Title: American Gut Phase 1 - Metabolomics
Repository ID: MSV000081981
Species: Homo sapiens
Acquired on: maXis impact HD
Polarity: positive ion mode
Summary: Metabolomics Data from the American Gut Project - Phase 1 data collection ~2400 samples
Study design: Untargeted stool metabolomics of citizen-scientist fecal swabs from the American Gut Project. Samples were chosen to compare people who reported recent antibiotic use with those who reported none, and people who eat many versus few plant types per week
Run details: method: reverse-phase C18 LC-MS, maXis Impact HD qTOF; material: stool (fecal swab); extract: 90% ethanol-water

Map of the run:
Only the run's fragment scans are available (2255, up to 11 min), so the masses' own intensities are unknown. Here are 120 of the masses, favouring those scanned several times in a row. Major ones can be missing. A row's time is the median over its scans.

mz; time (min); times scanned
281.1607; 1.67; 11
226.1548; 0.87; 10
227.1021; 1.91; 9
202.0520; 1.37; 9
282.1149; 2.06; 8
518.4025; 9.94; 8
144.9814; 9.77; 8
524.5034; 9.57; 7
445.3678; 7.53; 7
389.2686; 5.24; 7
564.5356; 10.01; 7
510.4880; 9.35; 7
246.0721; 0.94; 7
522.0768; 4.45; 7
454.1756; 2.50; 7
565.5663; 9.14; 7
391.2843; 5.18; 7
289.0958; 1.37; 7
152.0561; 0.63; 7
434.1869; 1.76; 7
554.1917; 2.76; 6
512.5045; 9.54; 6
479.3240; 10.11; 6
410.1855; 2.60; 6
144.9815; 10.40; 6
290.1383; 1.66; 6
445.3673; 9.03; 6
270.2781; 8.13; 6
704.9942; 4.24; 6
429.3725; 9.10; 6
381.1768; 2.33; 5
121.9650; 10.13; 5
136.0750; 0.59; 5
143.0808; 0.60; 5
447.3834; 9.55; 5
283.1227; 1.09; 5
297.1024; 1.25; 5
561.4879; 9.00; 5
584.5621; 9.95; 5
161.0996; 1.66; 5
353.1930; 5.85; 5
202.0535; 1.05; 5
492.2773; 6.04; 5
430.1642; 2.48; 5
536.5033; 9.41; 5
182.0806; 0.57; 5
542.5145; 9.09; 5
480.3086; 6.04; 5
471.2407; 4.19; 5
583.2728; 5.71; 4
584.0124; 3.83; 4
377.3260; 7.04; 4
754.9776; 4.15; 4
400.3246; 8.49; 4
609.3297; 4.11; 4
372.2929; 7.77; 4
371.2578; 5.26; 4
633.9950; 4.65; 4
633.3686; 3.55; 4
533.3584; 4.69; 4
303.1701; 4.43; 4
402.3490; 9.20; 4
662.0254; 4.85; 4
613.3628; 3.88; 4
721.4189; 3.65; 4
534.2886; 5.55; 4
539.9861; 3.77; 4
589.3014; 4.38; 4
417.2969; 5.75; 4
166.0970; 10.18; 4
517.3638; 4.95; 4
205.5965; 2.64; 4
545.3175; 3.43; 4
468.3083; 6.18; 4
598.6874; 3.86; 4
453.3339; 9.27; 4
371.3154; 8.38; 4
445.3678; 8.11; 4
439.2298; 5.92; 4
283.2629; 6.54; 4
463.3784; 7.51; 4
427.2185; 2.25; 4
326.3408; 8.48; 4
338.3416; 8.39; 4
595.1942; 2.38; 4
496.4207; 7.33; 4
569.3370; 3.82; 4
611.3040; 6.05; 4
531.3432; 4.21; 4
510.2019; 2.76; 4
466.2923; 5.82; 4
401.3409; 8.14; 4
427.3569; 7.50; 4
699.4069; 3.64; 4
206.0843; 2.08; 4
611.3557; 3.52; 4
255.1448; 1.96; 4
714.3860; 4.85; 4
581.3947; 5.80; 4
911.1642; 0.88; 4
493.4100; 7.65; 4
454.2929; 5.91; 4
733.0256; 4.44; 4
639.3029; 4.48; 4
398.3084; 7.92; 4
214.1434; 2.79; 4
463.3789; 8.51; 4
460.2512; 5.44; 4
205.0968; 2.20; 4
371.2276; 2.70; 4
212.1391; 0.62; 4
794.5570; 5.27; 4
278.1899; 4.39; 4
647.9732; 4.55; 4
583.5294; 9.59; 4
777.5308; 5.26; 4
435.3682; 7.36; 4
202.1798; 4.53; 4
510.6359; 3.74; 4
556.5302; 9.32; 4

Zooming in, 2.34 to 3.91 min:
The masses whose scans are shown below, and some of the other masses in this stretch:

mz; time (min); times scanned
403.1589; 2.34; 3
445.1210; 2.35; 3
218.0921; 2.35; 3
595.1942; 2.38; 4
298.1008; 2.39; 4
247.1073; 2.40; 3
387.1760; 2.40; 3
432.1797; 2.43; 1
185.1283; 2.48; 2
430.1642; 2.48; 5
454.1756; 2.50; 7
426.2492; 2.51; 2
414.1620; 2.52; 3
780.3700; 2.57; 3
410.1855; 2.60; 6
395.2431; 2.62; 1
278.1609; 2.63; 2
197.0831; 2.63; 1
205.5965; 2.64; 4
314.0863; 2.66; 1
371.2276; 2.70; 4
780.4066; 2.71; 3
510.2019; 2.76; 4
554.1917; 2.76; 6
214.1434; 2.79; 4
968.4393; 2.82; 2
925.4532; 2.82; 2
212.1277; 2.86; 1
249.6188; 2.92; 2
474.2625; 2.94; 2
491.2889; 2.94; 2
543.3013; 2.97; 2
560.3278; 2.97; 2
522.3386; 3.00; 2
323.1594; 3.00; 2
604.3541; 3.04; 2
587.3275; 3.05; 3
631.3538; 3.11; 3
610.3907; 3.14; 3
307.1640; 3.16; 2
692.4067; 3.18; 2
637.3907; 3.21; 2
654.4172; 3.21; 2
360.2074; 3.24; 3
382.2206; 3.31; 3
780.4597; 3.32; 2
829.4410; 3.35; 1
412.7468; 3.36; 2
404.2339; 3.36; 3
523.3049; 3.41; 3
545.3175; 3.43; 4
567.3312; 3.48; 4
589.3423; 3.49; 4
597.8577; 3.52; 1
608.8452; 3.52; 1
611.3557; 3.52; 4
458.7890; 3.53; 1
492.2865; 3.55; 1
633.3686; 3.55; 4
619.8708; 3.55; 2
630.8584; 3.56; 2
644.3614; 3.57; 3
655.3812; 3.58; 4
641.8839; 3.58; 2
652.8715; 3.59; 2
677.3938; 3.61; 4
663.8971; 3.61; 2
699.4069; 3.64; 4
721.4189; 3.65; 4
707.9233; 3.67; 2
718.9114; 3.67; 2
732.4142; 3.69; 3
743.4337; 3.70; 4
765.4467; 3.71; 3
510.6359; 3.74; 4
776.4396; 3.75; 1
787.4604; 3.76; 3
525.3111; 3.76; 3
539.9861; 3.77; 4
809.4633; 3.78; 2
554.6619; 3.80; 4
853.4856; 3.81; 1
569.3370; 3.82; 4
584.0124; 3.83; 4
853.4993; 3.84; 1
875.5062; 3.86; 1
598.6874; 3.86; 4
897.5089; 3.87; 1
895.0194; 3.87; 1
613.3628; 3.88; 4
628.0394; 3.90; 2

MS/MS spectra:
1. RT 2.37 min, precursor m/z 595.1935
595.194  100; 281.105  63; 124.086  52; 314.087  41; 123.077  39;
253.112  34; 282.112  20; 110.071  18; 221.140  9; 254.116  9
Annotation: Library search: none. No formula scored well. Low-mass fragments fit 124.086 C6H10N3+, 110.071 C5H8N3+.

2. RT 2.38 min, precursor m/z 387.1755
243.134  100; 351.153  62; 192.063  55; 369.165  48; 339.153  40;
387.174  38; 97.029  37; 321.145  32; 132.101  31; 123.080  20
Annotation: Assigned product ions: 369.165 C17H25N2O7+, 351.153 C17H23N2O6+, 243.134 C11H19N2O4+. Ion formula probably C17H27N2O8+.

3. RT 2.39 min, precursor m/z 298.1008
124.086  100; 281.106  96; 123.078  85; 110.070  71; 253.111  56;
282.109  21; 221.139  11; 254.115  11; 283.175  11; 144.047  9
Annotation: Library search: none. No formula scored well. Low-mass fragments fit 124.086 C6H10N3+, 110.070 C5H8N3+.

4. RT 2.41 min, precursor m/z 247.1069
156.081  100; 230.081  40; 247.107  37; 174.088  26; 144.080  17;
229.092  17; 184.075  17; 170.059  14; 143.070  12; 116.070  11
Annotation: Peaks explained: 230.081 C13H12NO3+, 184.075 C12H10NO+, 170.059 C11H8NO+, 156.081 C11H10N+, 144.080 C10H10N+, 143.070 C7H11O3+. Ion C13H15N2O3+, likely [M+H]+ of C13H14N2O3; structure open.
Candidates for C13H14N2O3 [M+H]+, with the chance of each: O=C(O)C1Cc2c([nH]c3ccccc23)C(CO)N1: 0.43 | 2-amino-5-(1H-indol-3-yl)-4-oxopentanoic acid, NC(CC(=O)Cc1c[nH]c2ccccc12)C(=O)O: 0.04 | something else: 0.53

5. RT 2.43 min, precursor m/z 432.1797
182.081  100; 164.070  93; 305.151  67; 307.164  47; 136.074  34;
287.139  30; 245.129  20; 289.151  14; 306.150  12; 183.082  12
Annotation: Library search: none. Tentative formulas, best first: C18H30N3O7S+, score 0.12.

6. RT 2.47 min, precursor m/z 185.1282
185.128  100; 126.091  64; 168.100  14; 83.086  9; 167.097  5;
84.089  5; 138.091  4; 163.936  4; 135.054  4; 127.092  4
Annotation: Ion C9H17N2O2+, likely [M+H]+ of C9H16N2O2; structure open.

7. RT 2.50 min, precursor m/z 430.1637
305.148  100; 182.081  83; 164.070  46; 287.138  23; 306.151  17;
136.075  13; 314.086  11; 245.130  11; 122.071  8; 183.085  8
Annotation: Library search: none. Tentative formulas, best first: C18H28N3O7S+, score 0.11.

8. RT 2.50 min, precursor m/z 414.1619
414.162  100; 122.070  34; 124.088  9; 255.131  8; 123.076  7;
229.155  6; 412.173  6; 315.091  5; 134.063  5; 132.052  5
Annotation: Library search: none. No formula scored well. Low-mass fragments fit 122.070 C6H8N3+.

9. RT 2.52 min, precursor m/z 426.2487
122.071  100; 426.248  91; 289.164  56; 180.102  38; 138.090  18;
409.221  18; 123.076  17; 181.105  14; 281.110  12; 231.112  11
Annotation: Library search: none. No formula scored well. Neutral losses: NH3 to 409.221. Low-mass fragments fit 122.071 C6H8N3+.

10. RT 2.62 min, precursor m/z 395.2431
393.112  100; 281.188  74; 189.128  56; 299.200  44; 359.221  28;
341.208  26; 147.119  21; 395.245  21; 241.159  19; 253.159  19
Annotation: Fragments: 359.221 C22H31O4+, 299.200 C20H27O2+, 281.188 C20H25O+. Ion formula probably C22H35O6+.

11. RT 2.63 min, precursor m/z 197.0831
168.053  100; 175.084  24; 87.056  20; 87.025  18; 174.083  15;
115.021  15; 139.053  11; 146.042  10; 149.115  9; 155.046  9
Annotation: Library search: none. No formula scored well.

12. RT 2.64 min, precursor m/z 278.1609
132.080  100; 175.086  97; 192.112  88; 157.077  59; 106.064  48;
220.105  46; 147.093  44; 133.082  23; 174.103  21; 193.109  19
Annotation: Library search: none. No formula scored well. Low-mass fragments fit 106.064 C7H8N+.

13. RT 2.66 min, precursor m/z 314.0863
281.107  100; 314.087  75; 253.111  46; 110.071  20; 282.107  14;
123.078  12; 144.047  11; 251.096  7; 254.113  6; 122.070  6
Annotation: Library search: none. No formula scored well. Low-mass fragments fit 122.070 C6H8N3+, 110.071 C5H8N3+.

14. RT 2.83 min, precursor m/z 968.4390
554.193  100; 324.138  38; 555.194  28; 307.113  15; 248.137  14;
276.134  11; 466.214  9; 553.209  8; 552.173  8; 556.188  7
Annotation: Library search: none. No formula scored well.

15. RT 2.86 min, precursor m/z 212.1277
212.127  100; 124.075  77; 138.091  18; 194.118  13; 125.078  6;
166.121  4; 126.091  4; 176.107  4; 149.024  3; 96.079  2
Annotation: Peaks explained: 194.118 C11H16NO2+, 176.107 C11H14NO+, 138.091 C8H12NO+, 126.091 C7H12NO+, 124.075 C7H10NO+. Composition C11H18NO3+; not identified further.

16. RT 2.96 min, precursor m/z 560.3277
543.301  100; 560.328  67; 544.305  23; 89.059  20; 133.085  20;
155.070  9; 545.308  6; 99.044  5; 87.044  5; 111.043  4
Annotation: Assigned product ions: 543.301 C24H47O13+, 89.059 C4H9O2+. Ion C24H50NO13+, likely [M+NH4]+ of C24H46O13; structure open.

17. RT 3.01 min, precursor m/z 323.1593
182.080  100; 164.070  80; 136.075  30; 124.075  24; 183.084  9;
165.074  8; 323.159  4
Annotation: Fragments: 182.080 C9H12NO3+, 164.070 C9H10NO2+, 136.075 C8H10NO+, 124.075 C7H10NO+. Ion formula probably C16H23N2O5+.

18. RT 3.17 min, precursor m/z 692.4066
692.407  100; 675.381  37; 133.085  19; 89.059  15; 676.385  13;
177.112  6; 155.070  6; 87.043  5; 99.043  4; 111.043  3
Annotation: Ion C30H62NO16+, likely [M+NH4]+ of C30H58O16; structure open.
Candidates for C30H58O16 [M+NH4]+, with the chance of each: OCCOCCOCCOCCOCCOCCOC1COC2C(OCCOCCOCCOCCOCCOCCO)COC12 (in silico): 0.08 | O=C(O)CCCCC(=O)OCCOCCOCCOCCOCCOCCOCCOCCOCCOCCOCCOCCO: 0.04 | O=C(CCCCC(=O)OCCOCCOCCOCCOCCOCCO)OCCOCCOCCOCCOCCOCCO (in silico): 0.03 | something else: 0.85

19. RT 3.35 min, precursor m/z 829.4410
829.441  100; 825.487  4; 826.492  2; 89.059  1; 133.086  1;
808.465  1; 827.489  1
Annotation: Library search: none. No formula scored well. Low-mass fragments fit 133.086 C6H13O3+, 89.059 C4H9O2+.

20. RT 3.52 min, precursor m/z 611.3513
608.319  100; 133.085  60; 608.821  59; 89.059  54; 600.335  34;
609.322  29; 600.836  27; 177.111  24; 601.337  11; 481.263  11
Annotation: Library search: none. No formula scored well. Low-mass fragments fit 89.059 C4H9O2+.

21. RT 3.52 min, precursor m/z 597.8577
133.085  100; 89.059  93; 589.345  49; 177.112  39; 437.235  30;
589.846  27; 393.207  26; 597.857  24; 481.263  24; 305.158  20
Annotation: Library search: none. No formula scored well. Low-mass fragments fit 89.059 C4H9O2+.

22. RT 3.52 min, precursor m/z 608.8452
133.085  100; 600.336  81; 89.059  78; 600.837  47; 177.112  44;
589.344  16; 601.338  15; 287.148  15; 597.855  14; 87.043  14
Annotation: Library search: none. No formula scored well. Low-mass fragments fit 89.059 C4H9O2+, 87.043 C4H7O2+.

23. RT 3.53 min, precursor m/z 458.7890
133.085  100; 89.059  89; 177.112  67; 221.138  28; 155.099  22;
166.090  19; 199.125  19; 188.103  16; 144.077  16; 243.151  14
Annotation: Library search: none. No formula scored well. Low-mass fragments fit 89.059 C4H9O2+.

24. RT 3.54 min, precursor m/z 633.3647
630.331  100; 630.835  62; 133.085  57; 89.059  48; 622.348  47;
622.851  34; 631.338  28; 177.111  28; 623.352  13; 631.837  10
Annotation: Ion formula probably C28H57O15+. A better scan would help confirm this.

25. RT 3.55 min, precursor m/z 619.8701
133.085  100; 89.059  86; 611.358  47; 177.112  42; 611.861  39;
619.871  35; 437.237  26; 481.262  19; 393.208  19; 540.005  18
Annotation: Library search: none. No formula scored well. Low-mass fragments fit 89.059 C4H9O2+.

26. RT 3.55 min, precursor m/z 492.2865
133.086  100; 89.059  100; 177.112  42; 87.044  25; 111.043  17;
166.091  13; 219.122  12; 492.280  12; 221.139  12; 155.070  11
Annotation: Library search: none. No formula scored well. Low-mass fragments fit 89.059 C4H9O2+, 87.044 C4H7O2+.

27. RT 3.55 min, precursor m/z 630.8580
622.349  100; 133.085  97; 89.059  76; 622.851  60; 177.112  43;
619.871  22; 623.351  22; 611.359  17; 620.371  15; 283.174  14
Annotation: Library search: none. No formula scored well. Low-mass fragments fit 89.059 C4H9O2+.

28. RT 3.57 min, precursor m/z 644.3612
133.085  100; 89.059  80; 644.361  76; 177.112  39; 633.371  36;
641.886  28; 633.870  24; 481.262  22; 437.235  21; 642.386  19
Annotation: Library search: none. No formula scored well. Low-mass fragments fit 89.059 C4H9O2+.

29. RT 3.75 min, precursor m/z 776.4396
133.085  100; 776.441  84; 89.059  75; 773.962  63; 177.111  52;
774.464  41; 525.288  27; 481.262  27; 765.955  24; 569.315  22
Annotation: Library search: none. No formula scored well. Low-mass fragments fit 89.059 C4H9O2+.

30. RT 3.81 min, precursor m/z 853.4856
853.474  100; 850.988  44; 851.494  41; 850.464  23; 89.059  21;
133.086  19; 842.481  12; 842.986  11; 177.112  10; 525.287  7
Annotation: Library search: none. No formula scored well. Low-mass fragments fit 89.059 C4H9O2+.

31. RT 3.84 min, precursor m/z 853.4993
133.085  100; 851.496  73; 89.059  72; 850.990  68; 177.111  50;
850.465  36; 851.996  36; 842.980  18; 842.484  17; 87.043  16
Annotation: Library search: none. No formula scored well. Low-mass fragments fit 89.059 C4H9O2+, 87.043 C4H7O2+.

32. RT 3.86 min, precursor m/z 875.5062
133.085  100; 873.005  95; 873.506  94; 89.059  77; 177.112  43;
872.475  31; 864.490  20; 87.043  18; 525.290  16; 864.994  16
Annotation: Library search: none. No formula scored well. Low-mass fragments fit 89.059 C4H9O2+, 87.043 C4H7O2+.

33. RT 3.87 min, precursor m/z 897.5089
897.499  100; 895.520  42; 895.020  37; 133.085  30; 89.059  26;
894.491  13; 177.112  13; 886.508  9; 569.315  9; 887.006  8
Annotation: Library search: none. No formula scored well. Low-mass fragments fit 89.059 C4H9O2+.

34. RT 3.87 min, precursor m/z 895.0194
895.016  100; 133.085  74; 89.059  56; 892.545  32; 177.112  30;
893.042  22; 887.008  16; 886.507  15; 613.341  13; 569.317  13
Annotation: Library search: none. No formula scored well. Low-mass fragments fit 89.059 C4H9O2+.

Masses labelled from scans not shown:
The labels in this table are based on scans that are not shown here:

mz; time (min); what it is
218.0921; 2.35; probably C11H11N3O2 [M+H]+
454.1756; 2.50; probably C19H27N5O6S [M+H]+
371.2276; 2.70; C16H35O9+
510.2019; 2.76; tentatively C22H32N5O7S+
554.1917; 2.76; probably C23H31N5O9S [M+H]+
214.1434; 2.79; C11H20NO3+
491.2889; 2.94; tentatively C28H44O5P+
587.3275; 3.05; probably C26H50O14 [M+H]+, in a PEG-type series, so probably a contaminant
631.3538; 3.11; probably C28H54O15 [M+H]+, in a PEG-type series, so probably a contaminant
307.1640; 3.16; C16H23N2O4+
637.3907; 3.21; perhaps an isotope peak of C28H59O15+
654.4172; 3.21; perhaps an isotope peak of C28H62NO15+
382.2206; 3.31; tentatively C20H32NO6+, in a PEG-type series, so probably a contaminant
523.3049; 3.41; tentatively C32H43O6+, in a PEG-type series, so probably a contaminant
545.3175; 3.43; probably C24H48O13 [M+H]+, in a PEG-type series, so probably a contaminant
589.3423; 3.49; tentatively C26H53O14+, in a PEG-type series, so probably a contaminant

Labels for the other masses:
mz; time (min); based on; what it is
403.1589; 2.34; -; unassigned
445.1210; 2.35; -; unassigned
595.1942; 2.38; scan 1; unassigned
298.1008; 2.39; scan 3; unassigned
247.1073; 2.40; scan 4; probably C13H14N2O3 [M+H]+
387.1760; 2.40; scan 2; tentatively C17H27N2O8+
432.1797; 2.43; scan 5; unassigned
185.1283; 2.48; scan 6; probably C9H16N2O2 [M+H]+
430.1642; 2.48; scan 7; unassigned
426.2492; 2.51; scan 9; unassigned
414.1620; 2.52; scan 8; unassigned
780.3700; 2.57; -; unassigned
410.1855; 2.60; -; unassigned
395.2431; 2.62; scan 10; tentatively C22H35O6+
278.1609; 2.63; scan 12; unassigned
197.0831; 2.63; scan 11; unassigned
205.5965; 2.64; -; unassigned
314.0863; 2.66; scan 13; unassigned
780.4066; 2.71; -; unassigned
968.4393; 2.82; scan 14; unassigned
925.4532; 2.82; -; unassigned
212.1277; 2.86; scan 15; C11H18NO3+
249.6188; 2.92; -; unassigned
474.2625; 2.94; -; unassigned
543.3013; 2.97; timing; probably [M+H]+ of the molecule that gives 560.3278 (C24H46O13), in a PEG-type series, so probably a contaminant
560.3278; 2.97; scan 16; probably C24H46O13 [M+NH4]+, in a PEG-type series, so probably a contaminant
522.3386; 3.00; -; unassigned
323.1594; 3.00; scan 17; tentatively C16H23N2O5+
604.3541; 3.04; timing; probably [M+NH4]+ of the molecule that gives 587.3275 (C26H50O14), in a PEG-type series, so probably a contaminant
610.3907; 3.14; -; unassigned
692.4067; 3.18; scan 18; probably C30H58O16 [M+NH4]+, in a PEG-type series, so probably a contaminant
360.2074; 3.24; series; probably a PEG-type polymer or detergent, one of a series with steps of C2H4O
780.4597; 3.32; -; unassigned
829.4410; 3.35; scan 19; unassigned
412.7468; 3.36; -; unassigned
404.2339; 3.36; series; probably a PEG-type polymer or detergent, one of a series with steps of C2H4O
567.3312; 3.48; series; probably a PEG-type polymer or detergent, one of a series with steps of C2H4O
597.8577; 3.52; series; probably a PEG-type polymer or detergent, one of a series with steps of C2H4O
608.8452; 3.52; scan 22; unassigned
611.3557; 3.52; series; probably a PEG-type polymer or detergent, one of a series with steps of C2H4O
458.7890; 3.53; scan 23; unassigned
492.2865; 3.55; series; probably a PEG-type polymer or detergent, one of a series with steps of C2H4O
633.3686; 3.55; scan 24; tentatively C28H57O15+, in a PEG-type series, so probably a contaminant
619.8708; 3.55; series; probably a PEG-type polymer or detergent, one of a series with steps of C2H4O
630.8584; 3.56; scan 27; unassigned
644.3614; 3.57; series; probably a PEG-type polymer or detergent, one of a series with steps of C2H4O
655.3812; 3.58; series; probably a PEG-type polymer or detergent, one of a series with steps of C2H4O
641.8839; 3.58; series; probably a PEG-type polymer or detergent, one of a series with steps of C2H4O
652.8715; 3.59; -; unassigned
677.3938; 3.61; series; probably a PEG-type polymer or detergent, one of a series with steps of C2H4O
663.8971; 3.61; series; probably a PEG-type polymer or detergent, one of a series with steps of C2H4O
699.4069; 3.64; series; probably a PEG-type polymer or detergent, one of a series with steps of C2H4O
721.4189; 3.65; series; probably a PEG-type polymer or detergent, one of a series with steps of C2H4O
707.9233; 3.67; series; probably a PEG-type polymer or detergent, one of a series with steps of C2H4O
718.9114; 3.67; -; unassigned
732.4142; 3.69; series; probably a PEG-type polymer or detergent, one of a series with steps of C2H4O
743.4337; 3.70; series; probably a PEG-type polymer or detergent, one of a series with steps of C2H4O
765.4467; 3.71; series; probably a PEG-type polymer or detergent, one of a series with steps of C2H4O
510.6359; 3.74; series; probably a PEG-type polymer or detergent, one of a series with steps of C2H4O
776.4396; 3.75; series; probably a PEG-type polymer or detergent, one of a series with steps of C2H4O
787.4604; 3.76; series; probably a PEG-type polymer or detergent, one of a series with steps of C2H4O
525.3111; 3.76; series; probably a PEG-type polymer or detergent, one of a series with steps of C2H4O
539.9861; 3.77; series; probably a PEG-type polymer or detergent, one of a series with steps of C2H4O
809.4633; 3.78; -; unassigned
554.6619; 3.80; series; probably a PEG-type polymer or detergent, one of a series with steps of C2H4O
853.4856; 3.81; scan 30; unassigned
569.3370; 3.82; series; probably a PEG-type polymer or detergent, one of a series with steps of C2H4O
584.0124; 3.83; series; probably a PEG-type polymer or detergent, one of a series with steps of C2H4O
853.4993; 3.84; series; probably a PEG-type polymer or detergent, one of a series with steps of C2H4O
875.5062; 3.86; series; probably a PEG-type polymer or detergent, one of a series with steps of C2H4O
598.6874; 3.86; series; probably a PEG-type polymer or detergent, one of a series with steps of C2H4O
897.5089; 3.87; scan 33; unassigned
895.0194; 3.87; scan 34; unassigned
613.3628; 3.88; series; probably a PEG-type polymer or detergent, one of a series with steps of C2H4O
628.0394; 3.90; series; probably a PEG-type polymer or detergent, one of a series with steps of C2H4O

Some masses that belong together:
- At 2.97 min, 2 masses probably come from one molecule, C24H46O13, in a PEG-type series, so probably a contaminant: 560.3278 [M+NH4]+ and 543.3013 [M+H]+.
- At 3.05 min, 2 masses probably come from one molecule, C26H50O14, in a PEG-type series, so probably a contaminant: 587.3275 [M+H]+ and 604.3541 [M+NH4]+.